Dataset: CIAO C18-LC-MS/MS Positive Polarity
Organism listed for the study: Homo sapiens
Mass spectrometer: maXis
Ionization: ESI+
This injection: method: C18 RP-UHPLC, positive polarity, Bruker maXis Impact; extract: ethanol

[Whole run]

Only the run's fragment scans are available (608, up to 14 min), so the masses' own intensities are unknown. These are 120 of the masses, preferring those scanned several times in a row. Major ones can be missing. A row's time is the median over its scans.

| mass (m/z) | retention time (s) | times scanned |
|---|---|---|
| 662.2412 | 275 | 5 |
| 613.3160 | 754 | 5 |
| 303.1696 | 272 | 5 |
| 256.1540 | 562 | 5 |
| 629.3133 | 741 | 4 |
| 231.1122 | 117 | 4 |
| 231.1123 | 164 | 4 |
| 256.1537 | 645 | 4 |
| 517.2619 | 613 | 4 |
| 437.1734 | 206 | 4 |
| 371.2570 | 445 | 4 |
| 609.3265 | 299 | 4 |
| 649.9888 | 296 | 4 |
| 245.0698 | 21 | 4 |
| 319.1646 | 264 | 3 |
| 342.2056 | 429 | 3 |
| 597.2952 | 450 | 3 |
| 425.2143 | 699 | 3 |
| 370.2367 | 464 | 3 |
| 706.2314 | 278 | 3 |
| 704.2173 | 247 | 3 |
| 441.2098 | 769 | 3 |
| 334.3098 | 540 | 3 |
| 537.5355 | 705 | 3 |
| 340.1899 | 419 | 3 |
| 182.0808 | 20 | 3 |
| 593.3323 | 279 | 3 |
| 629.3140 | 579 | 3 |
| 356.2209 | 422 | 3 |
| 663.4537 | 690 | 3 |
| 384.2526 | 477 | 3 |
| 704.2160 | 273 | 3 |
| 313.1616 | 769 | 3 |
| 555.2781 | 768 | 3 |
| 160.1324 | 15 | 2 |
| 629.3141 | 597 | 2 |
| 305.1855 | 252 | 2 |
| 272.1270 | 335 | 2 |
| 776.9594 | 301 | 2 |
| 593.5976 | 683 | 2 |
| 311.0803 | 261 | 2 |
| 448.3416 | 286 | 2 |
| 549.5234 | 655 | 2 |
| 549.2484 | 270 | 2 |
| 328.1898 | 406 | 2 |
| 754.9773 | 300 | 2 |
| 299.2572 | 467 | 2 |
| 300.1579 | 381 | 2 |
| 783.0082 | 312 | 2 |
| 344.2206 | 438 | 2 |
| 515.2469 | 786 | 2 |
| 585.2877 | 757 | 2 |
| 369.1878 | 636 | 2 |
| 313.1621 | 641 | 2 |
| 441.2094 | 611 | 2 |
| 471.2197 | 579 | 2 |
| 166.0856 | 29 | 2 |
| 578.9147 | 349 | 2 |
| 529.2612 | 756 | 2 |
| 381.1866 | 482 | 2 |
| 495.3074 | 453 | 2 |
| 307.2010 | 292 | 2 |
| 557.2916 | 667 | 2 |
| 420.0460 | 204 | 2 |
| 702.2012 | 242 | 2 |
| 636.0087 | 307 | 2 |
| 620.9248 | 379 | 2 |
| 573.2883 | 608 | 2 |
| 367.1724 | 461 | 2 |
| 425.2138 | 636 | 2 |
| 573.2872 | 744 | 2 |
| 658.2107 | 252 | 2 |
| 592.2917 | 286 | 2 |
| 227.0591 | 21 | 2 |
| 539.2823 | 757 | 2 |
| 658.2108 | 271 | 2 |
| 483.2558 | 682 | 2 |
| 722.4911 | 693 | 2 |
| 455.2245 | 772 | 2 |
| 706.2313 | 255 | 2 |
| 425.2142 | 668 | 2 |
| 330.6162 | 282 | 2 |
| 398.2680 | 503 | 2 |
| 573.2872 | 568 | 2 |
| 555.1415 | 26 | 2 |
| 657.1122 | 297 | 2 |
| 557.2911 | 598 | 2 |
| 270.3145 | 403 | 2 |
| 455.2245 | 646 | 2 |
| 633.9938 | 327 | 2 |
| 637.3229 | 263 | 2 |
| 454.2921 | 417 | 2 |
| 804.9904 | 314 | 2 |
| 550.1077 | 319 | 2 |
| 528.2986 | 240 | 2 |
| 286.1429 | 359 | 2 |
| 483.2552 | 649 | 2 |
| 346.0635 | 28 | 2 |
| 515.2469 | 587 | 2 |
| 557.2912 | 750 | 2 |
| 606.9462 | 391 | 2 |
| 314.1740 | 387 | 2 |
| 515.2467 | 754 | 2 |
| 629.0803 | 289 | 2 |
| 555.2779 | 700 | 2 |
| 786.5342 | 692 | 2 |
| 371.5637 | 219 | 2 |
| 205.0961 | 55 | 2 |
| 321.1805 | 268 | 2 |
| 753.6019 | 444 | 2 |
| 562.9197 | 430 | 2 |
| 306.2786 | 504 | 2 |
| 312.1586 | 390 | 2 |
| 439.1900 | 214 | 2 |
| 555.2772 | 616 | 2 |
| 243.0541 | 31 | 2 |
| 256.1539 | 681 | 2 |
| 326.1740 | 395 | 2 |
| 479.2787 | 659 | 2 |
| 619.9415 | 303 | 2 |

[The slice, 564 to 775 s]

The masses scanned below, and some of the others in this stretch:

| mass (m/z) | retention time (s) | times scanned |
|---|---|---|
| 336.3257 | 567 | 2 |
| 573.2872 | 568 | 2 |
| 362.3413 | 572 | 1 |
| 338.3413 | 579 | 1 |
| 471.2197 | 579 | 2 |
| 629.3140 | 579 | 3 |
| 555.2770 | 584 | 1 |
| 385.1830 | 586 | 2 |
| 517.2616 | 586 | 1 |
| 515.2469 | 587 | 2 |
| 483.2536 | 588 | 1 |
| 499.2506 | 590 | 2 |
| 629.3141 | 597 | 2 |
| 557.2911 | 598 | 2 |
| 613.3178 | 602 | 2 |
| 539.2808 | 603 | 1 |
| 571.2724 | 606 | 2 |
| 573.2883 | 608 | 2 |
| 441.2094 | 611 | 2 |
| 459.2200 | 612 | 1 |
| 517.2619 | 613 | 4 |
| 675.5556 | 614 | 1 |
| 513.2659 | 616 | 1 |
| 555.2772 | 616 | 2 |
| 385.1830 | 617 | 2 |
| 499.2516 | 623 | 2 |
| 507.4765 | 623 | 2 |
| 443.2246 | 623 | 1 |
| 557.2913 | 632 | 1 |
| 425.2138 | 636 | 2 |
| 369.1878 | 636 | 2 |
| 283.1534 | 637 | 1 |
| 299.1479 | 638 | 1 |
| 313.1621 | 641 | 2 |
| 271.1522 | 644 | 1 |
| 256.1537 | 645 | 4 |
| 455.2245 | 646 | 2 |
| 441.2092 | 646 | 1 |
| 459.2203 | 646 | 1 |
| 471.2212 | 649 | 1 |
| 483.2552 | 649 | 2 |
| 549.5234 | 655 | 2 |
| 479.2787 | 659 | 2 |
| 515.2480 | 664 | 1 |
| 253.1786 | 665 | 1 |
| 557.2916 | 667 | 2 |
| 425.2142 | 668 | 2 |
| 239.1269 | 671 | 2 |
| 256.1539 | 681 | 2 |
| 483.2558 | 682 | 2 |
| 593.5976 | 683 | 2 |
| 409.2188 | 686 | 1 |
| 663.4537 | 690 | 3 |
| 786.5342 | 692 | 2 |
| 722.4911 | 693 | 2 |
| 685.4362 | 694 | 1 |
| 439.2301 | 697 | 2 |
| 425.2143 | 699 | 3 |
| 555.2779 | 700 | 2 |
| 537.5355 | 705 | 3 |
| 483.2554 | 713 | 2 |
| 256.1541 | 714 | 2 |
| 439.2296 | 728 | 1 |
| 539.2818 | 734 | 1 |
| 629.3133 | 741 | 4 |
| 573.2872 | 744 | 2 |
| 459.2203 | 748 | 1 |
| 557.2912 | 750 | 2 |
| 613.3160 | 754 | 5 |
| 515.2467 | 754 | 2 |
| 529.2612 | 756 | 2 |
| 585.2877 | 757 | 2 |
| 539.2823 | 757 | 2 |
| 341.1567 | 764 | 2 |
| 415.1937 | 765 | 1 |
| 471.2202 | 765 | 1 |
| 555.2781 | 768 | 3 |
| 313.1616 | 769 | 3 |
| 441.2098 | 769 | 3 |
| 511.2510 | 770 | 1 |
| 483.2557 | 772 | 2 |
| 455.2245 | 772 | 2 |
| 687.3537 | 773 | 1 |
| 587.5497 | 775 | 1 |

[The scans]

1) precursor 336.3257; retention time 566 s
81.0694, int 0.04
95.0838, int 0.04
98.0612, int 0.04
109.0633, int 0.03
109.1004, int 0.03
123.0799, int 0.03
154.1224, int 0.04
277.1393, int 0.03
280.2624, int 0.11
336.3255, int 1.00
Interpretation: Neutral losses: C4H8 to 280.2624. Likely the lipid FA 18:2 amide of isobutylamine (C22H41NO, [M+H]+). (p = 0.86)

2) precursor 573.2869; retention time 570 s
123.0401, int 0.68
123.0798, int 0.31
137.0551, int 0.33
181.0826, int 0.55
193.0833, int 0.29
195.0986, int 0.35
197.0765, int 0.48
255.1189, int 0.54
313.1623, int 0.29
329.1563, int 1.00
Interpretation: No formula scored well. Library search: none.

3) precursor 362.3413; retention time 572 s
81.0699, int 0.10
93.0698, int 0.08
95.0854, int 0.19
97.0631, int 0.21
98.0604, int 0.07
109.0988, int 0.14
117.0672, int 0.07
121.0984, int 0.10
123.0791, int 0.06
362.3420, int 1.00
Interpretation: Small ions: 95.0854 C7H11+, 93.0698 C7H9+, 81.0699 C6H9+. No formula scored well. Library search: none.

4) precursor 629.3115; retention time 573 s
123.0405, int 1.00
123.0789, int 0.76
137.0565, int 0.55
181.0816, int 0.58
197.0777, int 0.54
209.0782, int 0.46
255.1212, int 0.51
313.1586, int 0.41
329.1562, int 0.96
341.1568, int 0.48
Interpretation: Candidate ion formulas, none certain: C29H50NaO13+ 0.11. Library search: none.

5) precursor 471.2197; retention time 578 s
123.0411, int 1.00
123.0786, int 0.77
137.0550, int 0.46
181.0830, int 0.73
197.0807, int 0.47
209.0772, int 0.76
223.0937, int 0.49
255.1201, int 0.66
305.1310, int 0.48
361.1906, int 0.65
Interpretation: No formula scored well. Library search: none.

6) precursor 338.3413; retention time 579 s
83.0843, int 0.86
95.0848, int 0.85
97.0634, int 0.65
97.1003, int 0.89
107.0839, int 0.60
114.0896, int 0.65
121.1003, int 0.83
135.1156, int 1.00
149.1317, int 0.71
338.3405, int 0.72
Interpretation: Likely formula C22H43NO ([M+H]+, ion C22H44NO+). (p = 0.95)

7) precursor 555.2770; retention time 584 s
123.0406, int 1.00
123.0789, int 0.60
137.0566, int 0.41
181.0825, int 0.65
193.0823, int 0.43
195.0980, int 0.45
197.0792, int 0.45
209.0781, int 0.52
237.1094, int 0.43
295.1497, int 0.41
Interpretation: No formula scored well. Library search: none.

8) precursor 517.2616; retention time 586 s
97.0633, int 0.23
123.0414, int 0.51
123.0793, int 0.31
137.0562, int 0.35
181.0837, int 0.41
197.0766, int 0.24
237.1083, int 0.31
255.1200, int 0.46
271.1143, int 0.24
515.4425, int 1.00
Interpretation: No formula scored well. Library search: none.

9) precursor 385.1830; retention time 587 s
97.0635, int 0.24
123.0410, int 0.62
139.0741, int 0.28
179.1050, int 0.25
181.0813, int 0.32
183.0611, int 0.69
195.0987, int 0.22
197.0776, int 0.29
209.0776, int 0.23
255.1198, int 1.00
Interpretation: Candidate ion formulas, none certain: C17H30NaO8+ 0.15. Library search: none.

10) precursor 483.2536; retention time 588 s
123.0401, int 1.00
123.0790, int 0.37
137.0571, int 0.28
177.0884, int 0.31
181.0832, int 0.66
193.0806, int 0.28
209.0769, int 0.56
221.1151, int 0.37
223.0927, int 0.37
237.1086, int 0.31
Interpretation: No formula scored well. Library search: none.

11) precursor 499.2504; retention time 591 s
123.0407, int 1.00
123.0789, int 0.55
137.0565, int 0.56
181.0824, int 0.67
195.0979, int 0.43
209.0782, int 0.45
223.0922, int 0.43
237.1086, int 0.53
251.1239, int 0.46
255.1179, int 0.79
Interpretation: Candidate ion formulas, none certain: C23H40NaO10+ 0.15. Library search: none.

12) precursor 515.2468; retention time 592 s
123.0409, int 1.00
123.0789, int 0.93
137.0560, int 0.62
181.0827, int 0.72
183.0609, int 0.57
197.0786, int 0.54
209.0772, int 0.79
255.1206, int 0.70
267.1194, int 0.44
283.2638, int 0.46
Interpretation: Ion formula probably C21H35N6O9+. The call may need more than this one scan. (p = 0.74)

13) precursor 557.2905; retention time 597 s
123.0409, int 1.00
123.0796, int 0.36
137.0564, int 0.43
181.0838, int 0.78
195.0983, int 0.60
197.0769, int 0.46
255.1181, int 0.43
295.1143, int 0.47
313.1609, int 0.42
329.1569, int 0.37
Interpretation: Candidate ion formulas, none certain: C26H46NaO11+ 0.12. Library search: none.

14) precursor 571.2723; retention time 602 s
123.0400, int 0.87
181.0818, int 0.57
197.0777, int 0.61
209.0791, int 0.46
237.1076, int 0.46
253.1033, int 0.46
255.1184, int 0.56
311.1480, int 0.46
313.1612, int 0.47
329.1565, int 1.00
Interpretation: No formula scored well. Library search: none.

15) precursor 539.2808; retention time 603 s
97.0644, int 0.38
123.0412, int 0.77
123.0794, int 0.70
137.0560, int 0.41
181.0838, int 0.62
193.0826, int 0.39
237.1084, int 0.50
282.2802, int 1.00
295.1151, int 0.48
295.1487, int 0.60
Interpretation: Ion formula probably C24H39N6O8+. The call may need more than this one scan. (p = 0.65).
Structure candidates for C24H38N6O8 [M+H]+, most likely first:
  13% CC(C)C(NC(=O)C1CCCN1C(=O)CNC(=O)C1CC(O)CN1C(=O)C1CCCN1C(=O)CN)C(=O)O (in silico)
  87% none of these

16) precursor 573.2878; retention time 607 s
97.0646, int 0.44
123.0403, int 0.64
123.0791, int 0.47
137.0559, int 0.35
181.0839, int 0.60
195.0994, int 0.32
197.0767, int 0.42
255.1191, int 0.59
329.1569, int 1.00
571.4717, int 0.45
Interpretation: Small ions: 97.0646 C6H9O+. No formula scored well. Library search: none.

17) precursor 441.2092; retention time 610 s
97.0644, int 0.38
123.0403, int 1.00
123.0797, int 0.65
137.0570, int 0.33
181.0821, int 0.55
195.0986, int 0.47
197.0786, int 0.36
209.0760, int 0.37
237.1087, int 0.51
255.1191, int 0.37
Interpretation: Likely formula C20H34O9 ([M+Na]+, ion C20H34NaO9+). This scan alone may not settle the call. (p = 0.81)

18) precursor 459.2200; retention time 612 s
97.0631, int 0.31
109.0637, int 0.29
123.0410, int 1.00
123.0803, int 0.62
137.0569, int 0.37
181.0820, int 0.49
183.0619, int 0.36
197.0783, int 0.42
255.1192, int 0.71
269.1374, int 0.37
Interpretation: Ion formula probably C20H36NaO10+. Another ion of the same compound would help confirm this. (p = 0.80)

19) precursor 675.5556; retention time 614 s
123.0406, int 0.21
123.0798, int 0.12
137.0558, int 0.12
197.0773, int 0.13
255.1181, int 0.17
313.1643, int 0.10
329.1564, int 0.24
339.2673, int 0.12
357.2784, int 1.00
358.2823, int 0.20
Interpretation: Likely formula C42H74O6 ([M+H]+, ion C42H75O6+). This scan alone may not settle the call. (p = 0.83).
Structure candidates for C42H74O6 [M+H]+, most likely first:
  7% CCCCCCC(O)CCCCCCCCCCC(=O)OC1CCC2(C)C(CCC3C2CC(O)C2(C)C(C(C)CCC(=O)O)CCC32)C1 (in silico)
  5% CCCCCCC(O)CCCCCCCCCCC(=O)OC1CCC2(C)C(C1)CC(O)C1C2CCC2(C)C(C(C)CCC(=O)O)CCC12 (in silico)
  88% none of these

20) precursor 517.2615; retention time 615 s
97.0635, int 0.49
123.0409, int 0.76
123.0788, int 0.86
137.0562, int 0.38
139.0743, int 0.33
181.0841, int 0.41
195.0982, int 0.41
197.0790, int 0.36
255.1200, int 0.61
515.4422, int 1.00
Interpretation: No formula scored well. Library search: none.

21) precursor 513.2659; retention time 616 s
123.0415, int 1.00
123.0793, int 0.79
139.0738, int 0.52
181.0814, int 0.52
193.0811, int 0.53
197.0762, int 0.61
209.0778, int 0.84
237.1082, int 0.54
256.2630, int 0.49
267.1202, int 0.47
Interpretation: Candidate ion formulas, none certain: C24H42NaO10+ 0.08. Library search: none.

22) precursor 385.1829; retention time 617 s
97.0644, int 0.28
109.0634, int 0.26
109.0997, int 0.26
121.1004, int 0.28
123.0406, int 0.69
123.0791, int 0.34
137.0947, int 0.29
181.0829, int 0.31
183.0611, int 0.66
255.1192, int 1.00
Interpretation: Small ions: 121.1004 C9H13+, 109.0997 C8H13+, 97.0644 C6H9O+. Candidate ion formulas, none certain: C17H30NaO8+ 0.10. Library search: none.

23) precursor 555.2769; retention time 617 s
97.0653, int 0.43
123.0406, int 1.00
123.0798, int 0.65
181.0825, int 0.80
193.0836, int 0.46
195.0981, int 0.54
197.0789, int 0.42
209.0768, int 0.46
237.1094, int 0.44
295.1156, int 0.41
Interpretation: No formula scored well. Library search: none.

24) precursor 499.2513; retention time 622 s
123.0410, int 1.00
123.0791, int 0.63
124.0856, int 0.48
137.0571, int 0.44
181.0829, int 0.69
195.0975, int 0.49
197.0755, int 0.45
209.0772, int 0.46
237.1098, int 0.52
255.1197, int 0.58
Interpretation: Ion formula probably C23H40NaO10+. (p = 0.56)

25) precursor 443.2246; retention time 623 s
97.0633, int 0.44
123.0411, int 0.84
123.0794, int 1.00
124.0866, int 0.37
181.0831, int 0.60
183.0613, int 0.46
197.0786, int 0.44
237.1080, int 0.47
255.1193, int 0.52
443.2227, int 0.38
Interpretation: Likely formula C20H36O9 ([M+Na]+, ion C20H36NaO9+). (p = 0.70)

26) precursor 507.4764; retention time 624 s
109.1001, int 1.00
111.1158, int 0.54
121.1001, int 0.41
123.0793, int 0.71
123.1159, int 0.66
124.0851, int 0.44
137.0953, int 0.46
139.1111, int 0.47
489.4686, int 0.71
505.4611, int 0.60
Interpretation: Small ions: 139.1111 C9H15O+, 137.0953 C9H13O+, 123.1159 C9H15+, 111.1158 C8H15+, 109.1001 C8H13+. No formula scored well. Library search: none.

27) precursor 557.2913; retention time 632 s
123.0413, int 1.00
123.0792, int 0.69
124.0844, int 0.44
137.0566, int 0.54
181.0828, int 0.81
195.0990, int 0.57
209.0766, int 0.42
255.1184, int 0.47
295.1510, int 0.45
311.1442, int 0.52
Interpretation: Candidate ion formulas, none certain: C26H46NaO11+ 0.16. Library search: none.

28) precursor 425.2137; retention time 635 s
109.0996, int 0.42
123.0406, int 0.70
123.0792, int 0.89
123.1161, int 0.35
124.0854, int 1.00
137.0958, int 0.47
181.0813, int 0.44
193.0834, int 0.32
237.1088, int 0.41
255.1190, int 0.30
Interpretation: Likely formula C20H34O8 ([M+Na]+, ion C20H34NaO8+). This scan alone may not settle the call. (p = 0.81)

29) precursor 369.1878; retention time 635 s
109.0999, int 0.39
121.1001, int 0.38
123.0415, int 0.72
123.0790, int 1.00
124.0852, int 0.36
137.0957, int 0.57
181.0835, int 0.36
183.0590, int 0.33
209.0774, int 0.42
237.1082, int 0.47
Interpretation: Ion formula probably C19H29O7+. The call may need more than this one scan. (p = 0.68)

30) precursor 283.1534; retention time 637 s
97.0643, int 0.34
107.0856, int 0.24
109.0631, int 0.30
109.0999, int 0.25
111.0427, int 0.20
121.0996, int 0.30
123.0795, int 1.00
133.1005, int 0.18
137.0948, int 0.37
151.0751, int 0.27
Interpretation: Neutral losses: C6H10O4 to 137.0948, C6H10O5 to 121.0996. [M+H]+ of C15H22O5, probably artemisinin, CC1CCC2C(C)C(=O)OC3OC4(C)CCC1C32OO4. (p = 0.70).
Structure candidates for C15H22O5 [M+H]+, most likely first:
  70% artemisinin, CC1CCC2C(C)C(=O)OC3OC4(C)CCC1C32OO4
  5% CC1CCC2CC(=O)OC3(C)OC4(C)CCC1C23OO4
  4% CC1CCC23OOC(C)(O2)C2OC3(C1)C(C)C(=O)C2C
  3% CC1COC2OC3(C)CCC4C(C)C(=O)CC1C24OO3
  18% none of these

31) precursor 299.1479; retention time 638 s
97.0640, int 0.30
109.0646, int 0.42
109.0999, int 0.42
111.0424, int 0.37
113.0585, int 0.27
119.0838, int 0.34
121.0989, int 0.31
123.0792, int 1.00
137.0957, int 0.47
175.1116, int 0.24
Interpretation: Neutral losses: C6H10O5 to 137.0957, C6H12O6 to 119.0838. Ion formula probably C15H23O6+. (p = 0.75)

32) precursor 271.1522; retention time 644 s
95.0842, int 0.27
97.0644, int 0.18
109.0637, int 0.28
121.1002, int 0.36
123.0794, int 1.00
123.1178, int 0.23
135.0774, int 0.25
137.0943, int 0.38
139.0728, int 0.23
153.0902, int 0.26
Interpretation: Ion formula C14H23O5+; adduct and structure open. (p = 0.97)

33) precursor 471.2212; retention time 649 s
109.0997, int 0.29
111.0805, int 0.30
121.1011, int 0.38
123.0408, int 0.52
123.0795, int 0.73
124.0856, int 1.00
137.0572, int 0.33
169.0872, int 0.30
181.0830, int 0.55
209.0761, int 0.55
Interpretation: Small ions: 124.0856 C6H10N3+, 121.1011 C9H13+, 111.0805 C7H11O+, 109.0997 C8H13+. No formula scored well. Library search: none.

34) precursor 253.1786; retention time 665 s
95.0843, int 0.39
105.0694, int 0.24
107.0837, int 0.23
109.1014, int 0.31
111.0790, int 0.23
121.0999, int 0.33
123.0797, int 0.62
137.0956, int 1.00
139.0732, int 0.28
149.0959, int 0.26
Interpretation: Likely formula C15H24O3 ([M+H]+, ion C15H25O3+). (p = 0.87)

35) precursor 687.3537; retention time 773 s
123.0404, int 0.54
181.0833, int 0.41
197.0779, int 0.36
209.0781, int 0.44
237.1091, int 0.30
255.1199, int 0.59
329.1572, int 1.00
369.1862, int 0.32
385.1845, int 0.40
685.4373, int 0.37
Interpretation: Candidate ion formulas, none certain: C32H56NaO14+ 0.13. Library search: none.

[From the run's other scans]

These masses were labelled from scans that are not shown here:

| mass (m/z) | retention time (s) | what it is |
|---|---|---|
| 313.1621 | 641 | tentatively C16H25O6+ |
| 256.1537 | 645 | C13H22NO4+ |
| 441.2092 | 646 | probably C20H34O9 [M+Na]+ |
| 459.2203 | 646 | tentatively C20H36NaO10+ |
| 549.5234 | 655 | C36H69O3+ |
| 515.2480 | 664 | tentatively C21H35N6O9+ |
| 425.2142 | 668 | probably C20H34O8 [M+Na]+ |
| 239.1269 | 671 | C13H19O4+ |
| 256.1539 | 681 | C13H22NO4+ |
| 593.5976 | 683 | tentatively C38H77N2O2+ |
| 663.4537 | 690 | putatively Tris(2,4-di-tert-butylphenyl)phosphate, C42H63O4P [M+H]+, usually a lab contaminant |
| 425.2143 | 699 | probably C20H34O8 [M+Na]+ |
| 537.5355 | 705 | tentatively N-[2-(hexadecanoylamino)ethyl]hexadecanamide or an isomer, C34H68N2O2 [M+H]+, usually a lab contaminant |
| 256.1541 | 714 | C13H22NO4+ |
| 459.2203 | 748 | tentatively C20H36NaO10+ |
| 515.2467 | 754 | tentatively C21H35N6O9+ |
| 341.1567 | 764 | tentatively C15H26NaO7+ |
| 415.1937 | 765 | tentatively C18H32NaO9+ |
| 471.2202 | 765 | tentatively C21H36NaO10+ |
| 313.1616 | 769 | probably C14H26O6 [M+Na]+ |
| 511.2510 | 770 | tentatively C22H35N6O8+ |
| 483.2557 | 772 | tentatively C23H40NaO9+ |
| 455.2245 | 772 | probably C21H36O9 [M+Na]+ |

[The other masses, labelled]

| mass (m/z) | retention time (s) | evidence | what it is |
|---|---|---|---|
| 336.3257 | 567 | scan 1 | likely FA 18:2 amide of isobutylamine, C22H41NO [M+H]+ |
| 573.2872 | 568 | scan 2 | no label |
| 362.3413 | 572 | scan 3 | no label |
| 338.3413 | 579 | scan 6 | probably C22H43NO [M+H]+ |
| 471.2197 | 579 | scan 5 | no label |
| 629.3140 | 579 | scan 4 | no label |
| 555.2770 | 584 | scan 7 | no label |
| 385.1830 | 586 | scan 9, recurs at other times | no label (perhaps background, or a peak's tail) |
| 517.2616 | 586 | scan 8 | no label |
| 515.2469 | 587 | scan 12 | tentatively C21H35N6O9+ |
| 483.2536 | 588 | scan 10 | no label |
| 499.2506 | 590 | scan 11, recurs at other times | no label (perhaps background, or a peak's tail) |
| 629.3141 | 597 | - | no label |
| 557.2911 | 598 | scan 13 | no label |
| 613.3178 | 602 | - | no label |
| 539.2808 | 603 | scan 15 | tentatively C24H39N6O8+ |
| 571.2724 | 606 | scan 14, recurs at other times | no label (perhaps background, or a peak's tail) |
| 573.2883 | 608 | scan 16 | no label |
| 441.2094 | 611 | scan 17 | probably C20H34O9 [M+Na]+ |
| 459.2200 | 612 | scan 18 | tentatively C20H36NaO10+ |
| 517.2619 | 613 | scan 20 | no label |
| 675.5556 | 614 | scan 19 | probably C42H74O6 [M+H]+ |
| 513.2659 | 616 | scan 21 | no label |
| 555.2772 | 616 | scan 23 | no label |
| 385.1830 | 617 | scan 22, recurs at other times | no label (perhaps background, or a peak's tail) |
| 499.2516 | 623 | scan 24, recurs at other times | tentatively C23H40NaO10+ (perhaps background, or a peak's tail) |
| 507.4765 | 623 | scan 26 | no label |
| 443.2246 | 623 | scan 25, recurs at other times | probably C20H36O9 [M+Na]+ (perhaps background, or a peak's tail) |
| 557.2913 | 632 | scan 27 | no label |
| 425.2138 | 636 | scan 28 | probably C20H34O8 [M+Na]+ |
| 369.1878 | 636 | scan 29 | tentatively C19H29O7+ |
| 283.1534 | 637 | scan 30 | likely artemisinin, C15H22O5 [M+H]+ |
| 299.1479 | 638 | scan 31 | tentatively C15H23O6+ |
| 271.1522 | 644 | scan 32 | C14H23O5+ |
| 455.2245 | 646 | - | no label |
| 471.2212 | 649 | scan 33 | no label |
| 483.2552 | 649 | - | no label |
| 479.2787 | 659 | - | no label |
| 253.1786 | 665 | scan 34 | probably C15H24O3 [M+H]+ |
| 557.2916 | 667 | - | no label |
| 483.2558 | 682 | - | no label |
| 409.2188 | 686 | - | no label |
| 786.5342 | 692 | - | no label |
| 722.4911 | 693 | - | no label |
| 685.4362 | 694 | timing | probably [M+Na]+ of the molecule that gives 663.4537 (putatively Tris(2,4-di-tert-butylphenyl)phosphate), usually a lab contaminant |
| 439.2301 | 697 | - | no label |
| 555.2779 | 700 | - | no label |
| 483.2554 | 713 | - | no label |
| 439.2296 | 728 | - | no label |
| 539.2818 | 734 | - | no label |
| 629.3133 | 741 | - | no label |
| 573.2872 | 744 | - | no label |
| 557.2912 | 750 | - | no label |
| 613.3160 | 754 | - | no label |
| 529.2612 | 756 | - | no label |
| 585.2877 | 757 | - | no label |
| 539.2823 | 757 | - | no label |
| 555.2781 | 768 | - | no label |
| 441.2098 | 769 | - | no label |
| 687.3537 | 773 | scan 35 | no label |
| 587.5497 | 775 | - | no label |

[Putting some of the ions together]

- At 690 s, 2 masses probably come from one molecule, putatively Tris(2,4-di-tert-butylphenyl)phosphate (C42H63O4P), usually a lab contaminant: 663.4537 [M+H]+ and 685.4362 [M+Na]+.